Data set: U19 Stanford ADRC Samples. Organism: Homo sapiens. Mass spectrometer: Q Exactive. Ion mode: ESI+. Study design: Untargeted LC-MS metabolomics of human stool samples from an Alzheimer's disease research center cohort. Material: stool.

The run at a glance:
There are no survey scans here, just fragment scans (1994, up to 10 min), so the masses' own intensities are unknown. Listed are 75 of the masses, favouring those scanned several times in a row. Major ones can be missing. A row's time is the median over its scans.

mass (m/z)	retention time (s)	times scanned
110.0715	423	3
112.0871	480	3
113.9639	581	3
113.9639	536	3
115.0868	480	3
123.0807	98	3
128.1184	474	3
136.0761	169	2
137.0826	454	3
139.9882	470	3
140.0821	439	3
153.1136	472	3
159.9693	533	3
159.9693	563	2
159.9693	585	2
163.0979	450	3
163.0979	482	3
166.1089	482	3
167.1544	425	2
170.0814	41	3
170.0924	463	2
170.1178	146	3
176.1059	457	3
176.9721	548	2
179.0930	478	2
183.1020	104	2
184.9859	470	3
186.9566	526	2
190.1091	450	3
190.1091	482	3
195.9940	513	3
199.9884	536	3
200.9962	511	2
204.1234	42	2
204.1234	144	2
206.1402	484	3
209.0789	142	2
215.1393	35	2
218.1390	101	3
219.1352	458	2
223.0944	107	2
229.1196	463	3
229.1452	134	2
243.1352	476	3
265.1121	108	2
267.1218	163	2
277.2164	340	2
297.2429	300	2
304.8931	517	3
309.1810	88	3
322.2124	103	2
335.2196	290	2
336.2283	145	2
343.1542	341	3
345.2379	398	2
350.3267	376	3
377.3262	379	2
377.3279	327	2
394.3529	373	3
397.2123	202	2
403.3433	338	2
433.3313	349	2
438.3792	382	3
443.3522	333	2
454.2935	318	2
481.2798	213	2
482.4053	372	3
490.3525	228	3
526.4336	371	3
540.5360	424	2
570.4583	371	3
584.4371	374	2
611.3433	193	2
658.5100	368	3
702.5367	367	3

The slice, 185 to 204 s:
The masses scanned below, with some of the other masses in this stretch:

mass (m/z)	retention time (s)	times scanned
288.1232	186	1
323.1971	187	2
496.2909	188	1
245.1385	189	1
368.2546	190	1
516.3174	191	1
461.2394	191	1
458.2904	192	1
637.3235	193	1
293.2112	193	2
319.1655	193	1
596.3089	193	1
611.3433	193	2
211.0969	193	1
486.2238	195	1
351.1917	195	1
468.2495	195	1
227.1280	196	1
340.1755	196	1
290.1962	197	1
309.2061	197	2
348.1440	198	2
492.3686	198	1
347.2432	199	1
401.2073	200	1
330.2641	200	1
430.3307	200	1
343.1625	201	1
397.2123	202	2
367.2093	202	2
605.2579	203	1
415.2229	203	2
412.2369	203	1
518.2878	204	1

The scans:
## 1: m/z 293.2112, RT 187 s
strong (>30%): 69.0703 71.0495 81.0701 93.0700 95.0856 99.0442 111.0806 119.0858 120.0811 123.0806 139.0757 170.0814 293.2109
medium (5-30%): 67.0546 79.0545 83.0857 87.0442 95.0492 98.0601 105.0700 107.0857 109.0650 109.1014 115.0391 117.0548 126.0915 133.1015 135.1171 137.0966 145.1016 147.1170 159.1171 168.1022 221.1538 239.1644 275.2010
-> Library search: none. No formula scored well. Losses from the precursor: H2O to 275.2010. Low-mass fragments fit 159.1171 C12H15+, 147.1170 C11H15+, 145.1016 C11H13+, 139.0757 C8H11O2+, 137.0966 C9H13O+, 135.1171 C10H15+, 133.1015 C10H13+, 123.0806 C8H11O+, 119.0858 C9H11+, 117.0548 C5H9O3+, 115.0391 C5H7O3+, 111.0806 C7H11O+, 109.1014 C8H13+, 109.0650 C7H9O+, 107.0857 C8H11+, 105.0700 C8H9+, 99.0442 C5H7O2+, 95.0856 C7H11+, 95.0492 C6H7O+, 93.0700 C7H9+, 87.0442 C4H7O2+, 83.0857 C6H11+, 81.0701 C6H9+, 79.0545 C6H7+, 71.0495 C4H7O+, 69.0703 C5H9+, 67.0546 C5H7+.

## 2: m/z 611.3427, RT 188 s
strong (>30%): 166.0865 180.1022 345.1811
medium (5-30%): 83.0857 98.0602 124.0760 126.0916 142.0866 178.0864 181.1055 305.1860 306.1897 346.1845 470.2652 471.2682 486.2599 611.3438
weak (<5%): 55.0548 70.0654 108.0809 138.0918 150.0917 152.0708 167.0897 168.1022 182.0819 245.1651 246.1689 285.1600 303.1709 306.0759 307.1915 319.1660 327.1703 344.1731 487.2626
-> C33H47N4O7+; most likely C33H46N4O7 as [M+H]+. No structure assigned. (p = 0.85).
Fragment ions:
611.3438 precursor
486.2599 C26H36N3O6+
470.2652 C26H36N3O5+
345.1811 C19H25N2O4+
305.1860 C17H25N2O3+
180.1022 C10H14NO2+
178.0864 C10H12NO2+
166.0865 C9H12NO2+
142.0866 C7H12NO2+
126.0916 C7H12NO+
124.0760 C7H10NO+
98.0602 C5H8NO+
83.0857 C6H11+
70.0654 C4H8N+
55.0548 C4H7+
Possible structures for C33H46N4O7 [M+H]+ (probability):
0.09 CCC1C(C=C2NC(Cc3[nH]c(CC4NC(=O)C(C(C)O)=C4C)c(C)c3CCC(=O)O)=C(CCC(=O)O)C2C)NC(=O)C1C
0.07 CCC1C(CC2=NC(Cc3[nH]c(CC4NC(=O)C(CCO)=C4C)c(C)c3CCC(=O)O)C(CCC(=O)O)=C2C)NC(=O)C1C (in silico)
0.04 CCC1=C(C)C(Cc2[nH]c(Cc3[nH]c(CC4NC(=O)C(C)C4CCO)c(C)c3CCC(=O)O)c(CCC(=O)O)c2C)NC1=O (in silico)
0.80 none of these

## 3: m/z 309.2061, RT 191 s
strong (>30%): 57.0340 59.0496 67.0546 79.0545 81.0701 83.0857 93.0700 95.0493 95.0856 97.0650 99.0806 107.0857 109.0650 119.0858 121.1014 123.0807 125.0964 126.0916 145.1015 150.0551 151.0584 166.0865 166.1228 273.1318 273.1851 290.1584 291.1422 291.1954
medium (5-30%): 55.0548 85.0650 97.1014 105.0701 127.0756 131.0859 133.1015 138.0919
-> Ion formula C18H29O4+; adduct and structure open. (p = 1.00).
Fragment ions:
291.1954 C18H27O3+ loss of H2O
273.1851 C18H25O2+ loss of 2 H2O
145.1015 C11H13+
133.1015 C10H13+
131.0859 C10H11+
127.0756 C7H11O2+
125.0964 C8H13O+
123.0807 C8H11O+
121.1014 C9H13+
119.0858 C9H11+
109.0650 C7H9O+
107.0857 C8H11+
105.0701 C8H9+
99.0806 C6H11O+
97.1014 C7H13+
97.0650 C6H9O+
95.0856 C7H11+
95.0493 C6H7O+
93.0700 C7H9+
85.0650 C5H9O+
83.0857 C6H11+
81.0701 C6H9+
79.0545 C6H7+
67.0546 C5H7+
59.0496 C3H7O+
57.0340 C3H5O+
55.0548 C4H7+

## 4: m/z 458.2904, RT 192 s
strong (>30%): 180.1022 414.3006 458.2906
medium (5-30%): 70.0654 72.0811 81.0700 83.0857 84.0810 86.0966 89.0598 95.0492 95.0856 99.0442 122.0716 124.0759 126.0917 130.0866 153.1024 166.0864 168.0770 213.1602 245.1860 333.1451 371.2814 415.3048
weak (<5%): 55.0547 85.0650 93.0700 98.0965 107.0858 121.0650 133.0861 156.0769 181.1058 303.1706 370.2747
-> Tentative composition C27H40NO5+. This scan alone may not settle the call. (p = 0.68).
Fragment ions:
458.2906 precursor
414.3006 C26H40NO3+ loss of CO2
371.2814 C24H37NO2+•
370.2747 C24H36NO2+ loss of C3H4O3
180.1022 C10H14NO2+
166.0864 C9H12NO2+
130.0866 C6H12NO2+
126.0917 C7H12NO+
124.0759 C7H10NO+
121.0650 C8H9O+
107.0858 C8H11+
99.0442 C5H7O2+
98.0965 C6H12N+
95.0856 C7H11+
95.0492 C6H7O+
93.0700 C7H9+
86.0966 C5H12N+
85.0650 C5H9O+
84.0810 C5H10N+
83.0857 C6H11+
81.0700 C6H9+
72.0811 C4H10N+
70.0654 C4H8N+
55.0547 C4H7+

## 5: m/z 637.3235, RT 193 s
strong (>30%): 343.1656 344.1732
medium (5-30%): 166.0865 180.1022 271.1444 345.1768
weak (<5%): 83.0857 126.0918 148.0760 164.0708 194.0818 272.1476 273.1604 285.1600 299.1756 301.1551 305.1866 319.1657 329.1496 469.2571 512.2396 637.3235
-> C34H45N4O8+; most likely C17H22N2O4 as [2M+H]+. No structure assigned. This ion alone may not settle the call. (p = 0.83).
Fragment ions:
637.3235 precursor
344.1732 C19H24N2O4+•
343.1656 C19H23N2O4+
271.1444 C16H19N2O2+
180.1022 C10H14NO2+
166.0865 C9H12NO2+

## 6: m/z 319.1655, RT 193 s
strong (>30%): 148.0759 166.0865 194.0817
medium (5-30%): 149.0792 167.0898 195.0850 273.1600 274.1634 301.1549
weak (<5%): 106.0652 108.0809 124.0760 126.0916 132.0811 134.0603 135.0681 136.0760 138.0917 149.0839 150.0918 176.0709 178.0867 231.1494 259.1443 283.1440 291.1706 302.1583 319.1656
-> C17H23N2O4+; most likely C17H22N2O4 as [M+H]+. No structure assigned. (p = 0.96).
Fragment ions:
319.1656 precursor
301.1549 C17H21N2O3+ loss of H2O
273.1600 C16H21N2O2+ loss of CH2O2
194.0817 C10H12NO3+
166.0865 C9H12NO2+
148.0759 C9H10NO+
124.0760 C7H10NO+

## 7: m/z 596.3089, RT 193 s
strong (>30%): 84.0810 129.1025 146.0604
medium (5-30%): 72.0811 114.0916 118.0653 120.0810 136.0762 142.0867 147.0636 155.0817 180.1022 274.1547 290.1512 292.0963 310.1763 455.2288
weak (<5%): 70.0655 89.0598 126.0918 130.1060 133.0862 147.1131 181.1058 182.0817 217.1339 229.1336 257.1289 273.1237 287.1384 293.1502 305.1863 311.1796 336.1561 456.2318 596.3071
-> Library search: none. Candidate ion formulas, none certain: C31H42N5O7+ 0.10. Low-mass fragments fit 155.0817 C7H11N2O2+, 142.0867 C7H12NO2+, 136.0762 C8H10NO+, 129.1025 C6H13N2O+, 120.0810 C8H10N+, 118.0653 C8H8N+, 114.0916 C6H12NO+, 84.0810 C5H10N+, 72.0811 C4H10N+. Possible markers: 84.0810 (lysine or pipecolate immonium).

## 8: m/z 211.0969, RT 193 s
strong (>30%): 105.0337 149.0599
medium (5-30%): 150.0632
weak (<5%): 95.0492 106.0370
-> [M+H]+ of C11H14O4; a weak lead is 2-(2-Hydroxyethoxy)ethyl benzoate, O=C(OCCOCCO)c1ccccc1 or something close to it. (p = 0.52). Class: Benzene and substituted derivatives.
Fragment ions:
149.0599 C9H9O2+ loss of C2H6O2
105.0337 C7H5O+
Possible structures for C11H14O4 [M+H]+ (probability):
0.44 2-(2-Hydroxyethoxy)ethyl benzoate, O=C(OCCOCCO)c1ccccc1
0.56 none of these

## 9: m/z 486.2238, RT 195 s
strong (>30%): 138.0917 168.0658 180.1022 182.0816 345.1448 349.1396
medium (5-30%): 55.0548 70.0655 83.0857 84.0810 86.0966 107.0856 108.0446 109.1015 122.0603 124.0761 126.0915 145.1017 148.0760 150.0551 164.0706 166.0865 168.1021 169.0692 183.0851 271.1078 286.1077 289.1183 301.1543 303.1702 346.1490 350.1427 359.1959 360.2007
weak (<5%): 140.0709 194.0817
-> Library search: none. Candidate ion formulas, none certain: C25H32N3O7+ 0.53. Top candidate: [M+H]+ of C25H31N3O7. Assuming C25H32N3O7+: fragment formulas: 359.1959 C20H27N2O4+, 349.1396 C17H21N2O6+, 345.1448 C18H21N2O5+, 303.1702 C17H23N2O3+, 301.1543 C17H21N2O3+, 289.1183 C15H17N2O4+, 286.1077 C16H16NO4+, 271.1078 C15H15N2O3+, 194.0817 C10H12NO3+, 182.0816 C9H12NO3+, 180.1022 C10H14NO2+, 168.1021 C9H14NO2+, 168.0658 C8H10NO3+, 166.0865 C9H12NO2+, 164.0706 C9H10NO2+, 150.0551 C8H8NO2+, 148.0760 C9H10NO+, 145.1017 C11H13+, 140.0709 C7H10NO2+, 138.0917 C8H12NO+, 126.0915 C7H12NO+, 124.0761 C7H10NO+, 122.0603 C7H8NO+, 109.1015 C8H13+, 108.0446 C6H6NO+, 107.0856 C8H11+, 86.0966 C5H12N+, 84.0810 C5H10N+, 83.0857 C6H11+, 70.0655 C4H8N+, 55.0548 C4H7+.

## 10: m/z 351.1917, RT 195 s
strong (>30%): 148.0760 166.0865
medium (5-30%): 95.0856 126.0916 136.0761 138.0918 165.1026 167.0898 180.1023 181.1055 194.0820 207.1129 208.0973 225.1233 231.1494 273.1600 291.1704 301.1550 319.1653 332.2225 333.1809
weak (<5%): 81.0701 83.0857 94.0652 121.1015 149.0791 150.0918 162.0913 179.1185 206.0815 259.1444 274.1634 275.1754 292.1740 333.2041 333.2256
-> Tentative composition C18H27N2O5+. (p = 0.64).
Fragment ions:
333.1809 C18H25N2O4+ loss of H2O
319.1653 C17H23N2O4+ loss of CH4O
301.1550 C17H21N2O3+
291.1704 C16H23N2O3+ loss of C2H4O2
273.1600 C16H21N2O2+ loss of C2H6O3
231.1494 C14H19N2O+
225.1233 C11H17N2O3+
208.0973 C11H14NO3+
207.1129 C11H15N2O2+
194.0820 C10H12NO3+
180.1023 C10H14NO2+
166.0865 C9H12NO2+
165.1026 C9H13N2O+
148.0760 C9H10NO+
138.0918 C8H12NO+
136.0761 C8H10NO+
126.0916 C7H12NO+
95.0856 C7H11+

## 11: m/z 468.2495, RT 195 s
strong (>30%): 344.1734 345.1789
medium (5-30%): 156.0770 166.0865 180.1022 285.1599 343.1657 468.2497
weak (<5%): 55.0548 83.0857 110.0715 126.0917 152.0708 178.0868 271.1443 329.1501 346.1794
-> Tentative composition C26H34N3O5+. This scan alone may not settle the call. (p = 0.76).
Fragment ions:
468.2497 precursor
344.1734 C19H24N2O4+•
343.1657 C19H23N2O4+
285.1599 C17H21N2O2+
271.1443 C16H19N2O2+
180.1022 C10H14NO2+
166.0865 C9H12NO2+
156.0770 C6H10N3O2+
110.0715 C5H8N3+

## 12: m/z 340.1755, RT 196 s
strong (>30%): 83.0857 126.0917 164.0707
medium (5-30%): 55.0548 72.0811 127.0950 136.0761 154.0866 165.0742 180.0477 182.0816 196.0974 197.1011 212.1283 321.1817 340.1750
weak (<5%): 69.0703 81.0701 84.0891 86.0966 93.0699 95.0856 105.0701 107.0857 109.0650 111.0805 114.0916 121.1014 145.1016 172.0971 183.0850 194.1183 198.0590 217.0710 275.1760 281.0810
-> Tentative composition C17H26NO6+. This scan alone may not settle the call. (p = 0.81).
Fragment ions:
340.1750 precursor
212.1283 C11H18NO3+
196.0974 C10H14NO3+
182.0816 C9H12NO3+
164.0707 C9H10NO2+
154.0866 C8H12NO2+
136.0761 C8H10NO+
126.0917 C7H12NO+
83.0857 C6H11+
72.0811 C4H10N+
55.0548 C4H7+
Possible structures for C17H25NO6 [M+H]+ (probability):
0.14 C=C(C)C(=O)CCC(C)OC(=O)C(=O)OC(C)CNC(=O)C(=C)C
0.86 none of these

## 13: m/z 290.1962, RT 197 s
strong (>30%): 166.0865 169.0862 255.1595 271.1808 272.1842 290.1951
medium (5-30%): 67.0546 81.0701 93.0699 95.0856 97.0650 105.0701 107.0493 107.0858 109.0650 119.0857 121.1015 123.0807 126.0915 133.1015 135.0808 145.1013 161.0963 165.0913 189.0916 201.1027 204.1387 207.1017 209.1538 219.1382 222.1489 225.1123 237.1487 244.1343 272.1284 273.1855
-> Tentative composition C14H28NO5+. This scan alone may not settle the call. (p = 0.82).
Fragment ions:
290.1951 precursor
255.1595 C14H23O4+ loss of H2O + NH3
237.1487 C14H21O3+ loss of 2 H2O + NH3
222.1489 C13H20NO2+
219.1382 C14H19O2+
209.1538 C13H21O2+
204.1387 C13H18NO+
161.0963 C11H13O+
145.1013 C11H13+
135.0808 C9H11O+
133.1015 C10H13+
123.0807 C8H11O+
121.1015 C9H13+
119.0857 C9H11+
109.0650 C7H9O+
107.0858 C8H11+
107.0493 C7H7O+
105.0701 C8H9+
97.0650 C6H9O+
95.0856 C7H11+
93.0699 C7H9+
81.0701 C6H9+
67.0546 C5H7+

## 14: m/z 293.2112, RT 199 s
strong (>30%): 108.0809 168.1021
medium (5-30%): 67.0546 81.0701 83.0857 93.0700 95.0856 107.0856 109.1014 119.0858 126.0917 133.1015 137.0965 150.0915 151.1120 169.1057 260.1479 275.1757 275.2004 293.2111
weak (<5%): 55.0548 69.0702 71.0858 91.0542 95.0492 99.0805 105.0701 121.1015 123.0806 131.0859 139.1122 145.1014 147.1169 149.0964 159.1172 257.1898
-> Ion formula C18H29O3+; adduct and structure open. Much of the strong signal is not assigned to this ion.

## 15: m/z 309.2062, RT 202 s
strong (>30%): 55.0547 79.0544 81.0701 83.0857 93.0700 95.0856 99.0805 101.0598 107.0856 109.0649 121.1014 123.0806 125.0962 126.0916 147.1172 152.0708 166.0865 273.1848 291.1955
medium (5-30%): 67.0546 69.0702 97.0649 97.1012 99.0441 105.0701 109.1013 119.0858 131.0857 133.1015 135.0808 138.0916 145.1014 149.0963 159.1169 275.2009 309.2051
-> Ion formula C18H29O4+; adduct and structure open. (p = 0.96).
Fragment ions:
309.2051 precursor
291.1955 C18H27O3+ loss of H2O
273.1848 C18H25O2+ loss of 2 H2O
159.1169 C12H15+
149.0963 C10H13O+
147.1172 C11H15+
145.1014 C11H13+
135.0808 C9H11O+
133.1015 C10H13+
131.0857 C10H11+
125.0962 C8H13O+
123.0806 C8H11O+
121.1014 C9H13+
119.0858 C9H11+
109.1013 C8H13+
109.0649 C7H9O+
107.0856 C8H11+
105.0701 C8H9+
101.0598 C5H9O2+
99.0805 C6H11O+
99.0441 C5H7O2+
97.1012 C7H13+
97.0649 C6H9O+
95.0856 C7H11+
93.0700 C7H9+
83.0857 C6H11+
81.0701 C6H9+
79.0544 C6H7+
69.0702 C5H9+
67.0546 C5H7+
55.0547 C4H7+

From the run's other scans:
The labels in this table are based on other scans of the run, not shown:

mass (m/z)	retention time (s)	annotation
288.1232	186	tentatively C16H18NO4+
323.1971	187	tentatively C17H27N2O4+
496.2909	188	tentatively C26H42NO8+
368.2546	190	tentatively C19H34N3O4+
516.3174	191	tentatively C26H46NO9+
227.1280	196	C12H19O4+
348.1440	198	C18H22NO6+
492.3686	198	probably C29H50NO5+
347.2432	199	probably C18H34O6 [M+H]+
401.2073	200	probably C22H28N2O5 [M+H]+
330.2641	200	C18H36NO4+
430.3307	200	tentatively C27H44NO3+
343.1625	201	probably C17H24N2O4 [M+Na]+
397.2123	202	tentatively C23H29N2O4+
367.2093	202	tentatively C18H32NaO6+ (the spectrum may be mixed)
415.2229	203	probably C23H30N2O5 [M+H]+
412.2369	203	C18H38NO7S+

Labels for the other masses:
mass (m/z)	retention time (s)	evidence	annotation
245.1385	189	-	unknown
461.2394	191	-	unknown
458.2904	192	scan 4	tentatively C27H40NO5+
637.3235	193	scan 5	probably C17H22N2O4 [2M+H]+
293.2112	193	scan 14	probably C18H29O3+ (the spectrum may be mixed)
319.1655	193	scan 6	probably C17H22N2O4 [M+H]+
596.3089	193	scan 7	unknown
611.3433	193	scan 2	probably C33H46N4O7 [M+H]+
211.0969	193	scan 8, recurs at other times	tentatively 2-(2-Hydroxyethoxy)ethyl benzoate or an isomer, C11H14O4 [M+H]+, usually a lab contaminant (perhaps background, or a peak's tail)
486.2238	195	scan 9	unknown
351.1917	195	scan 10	tentatively C18H27N2O5+
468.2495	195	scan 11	tentatively C26H34N3O5+
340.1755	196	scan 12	tentatively C17H26NO6+
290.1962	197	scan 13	tentatively C14H28NO5+
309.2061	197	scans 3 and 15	C18H29O4+
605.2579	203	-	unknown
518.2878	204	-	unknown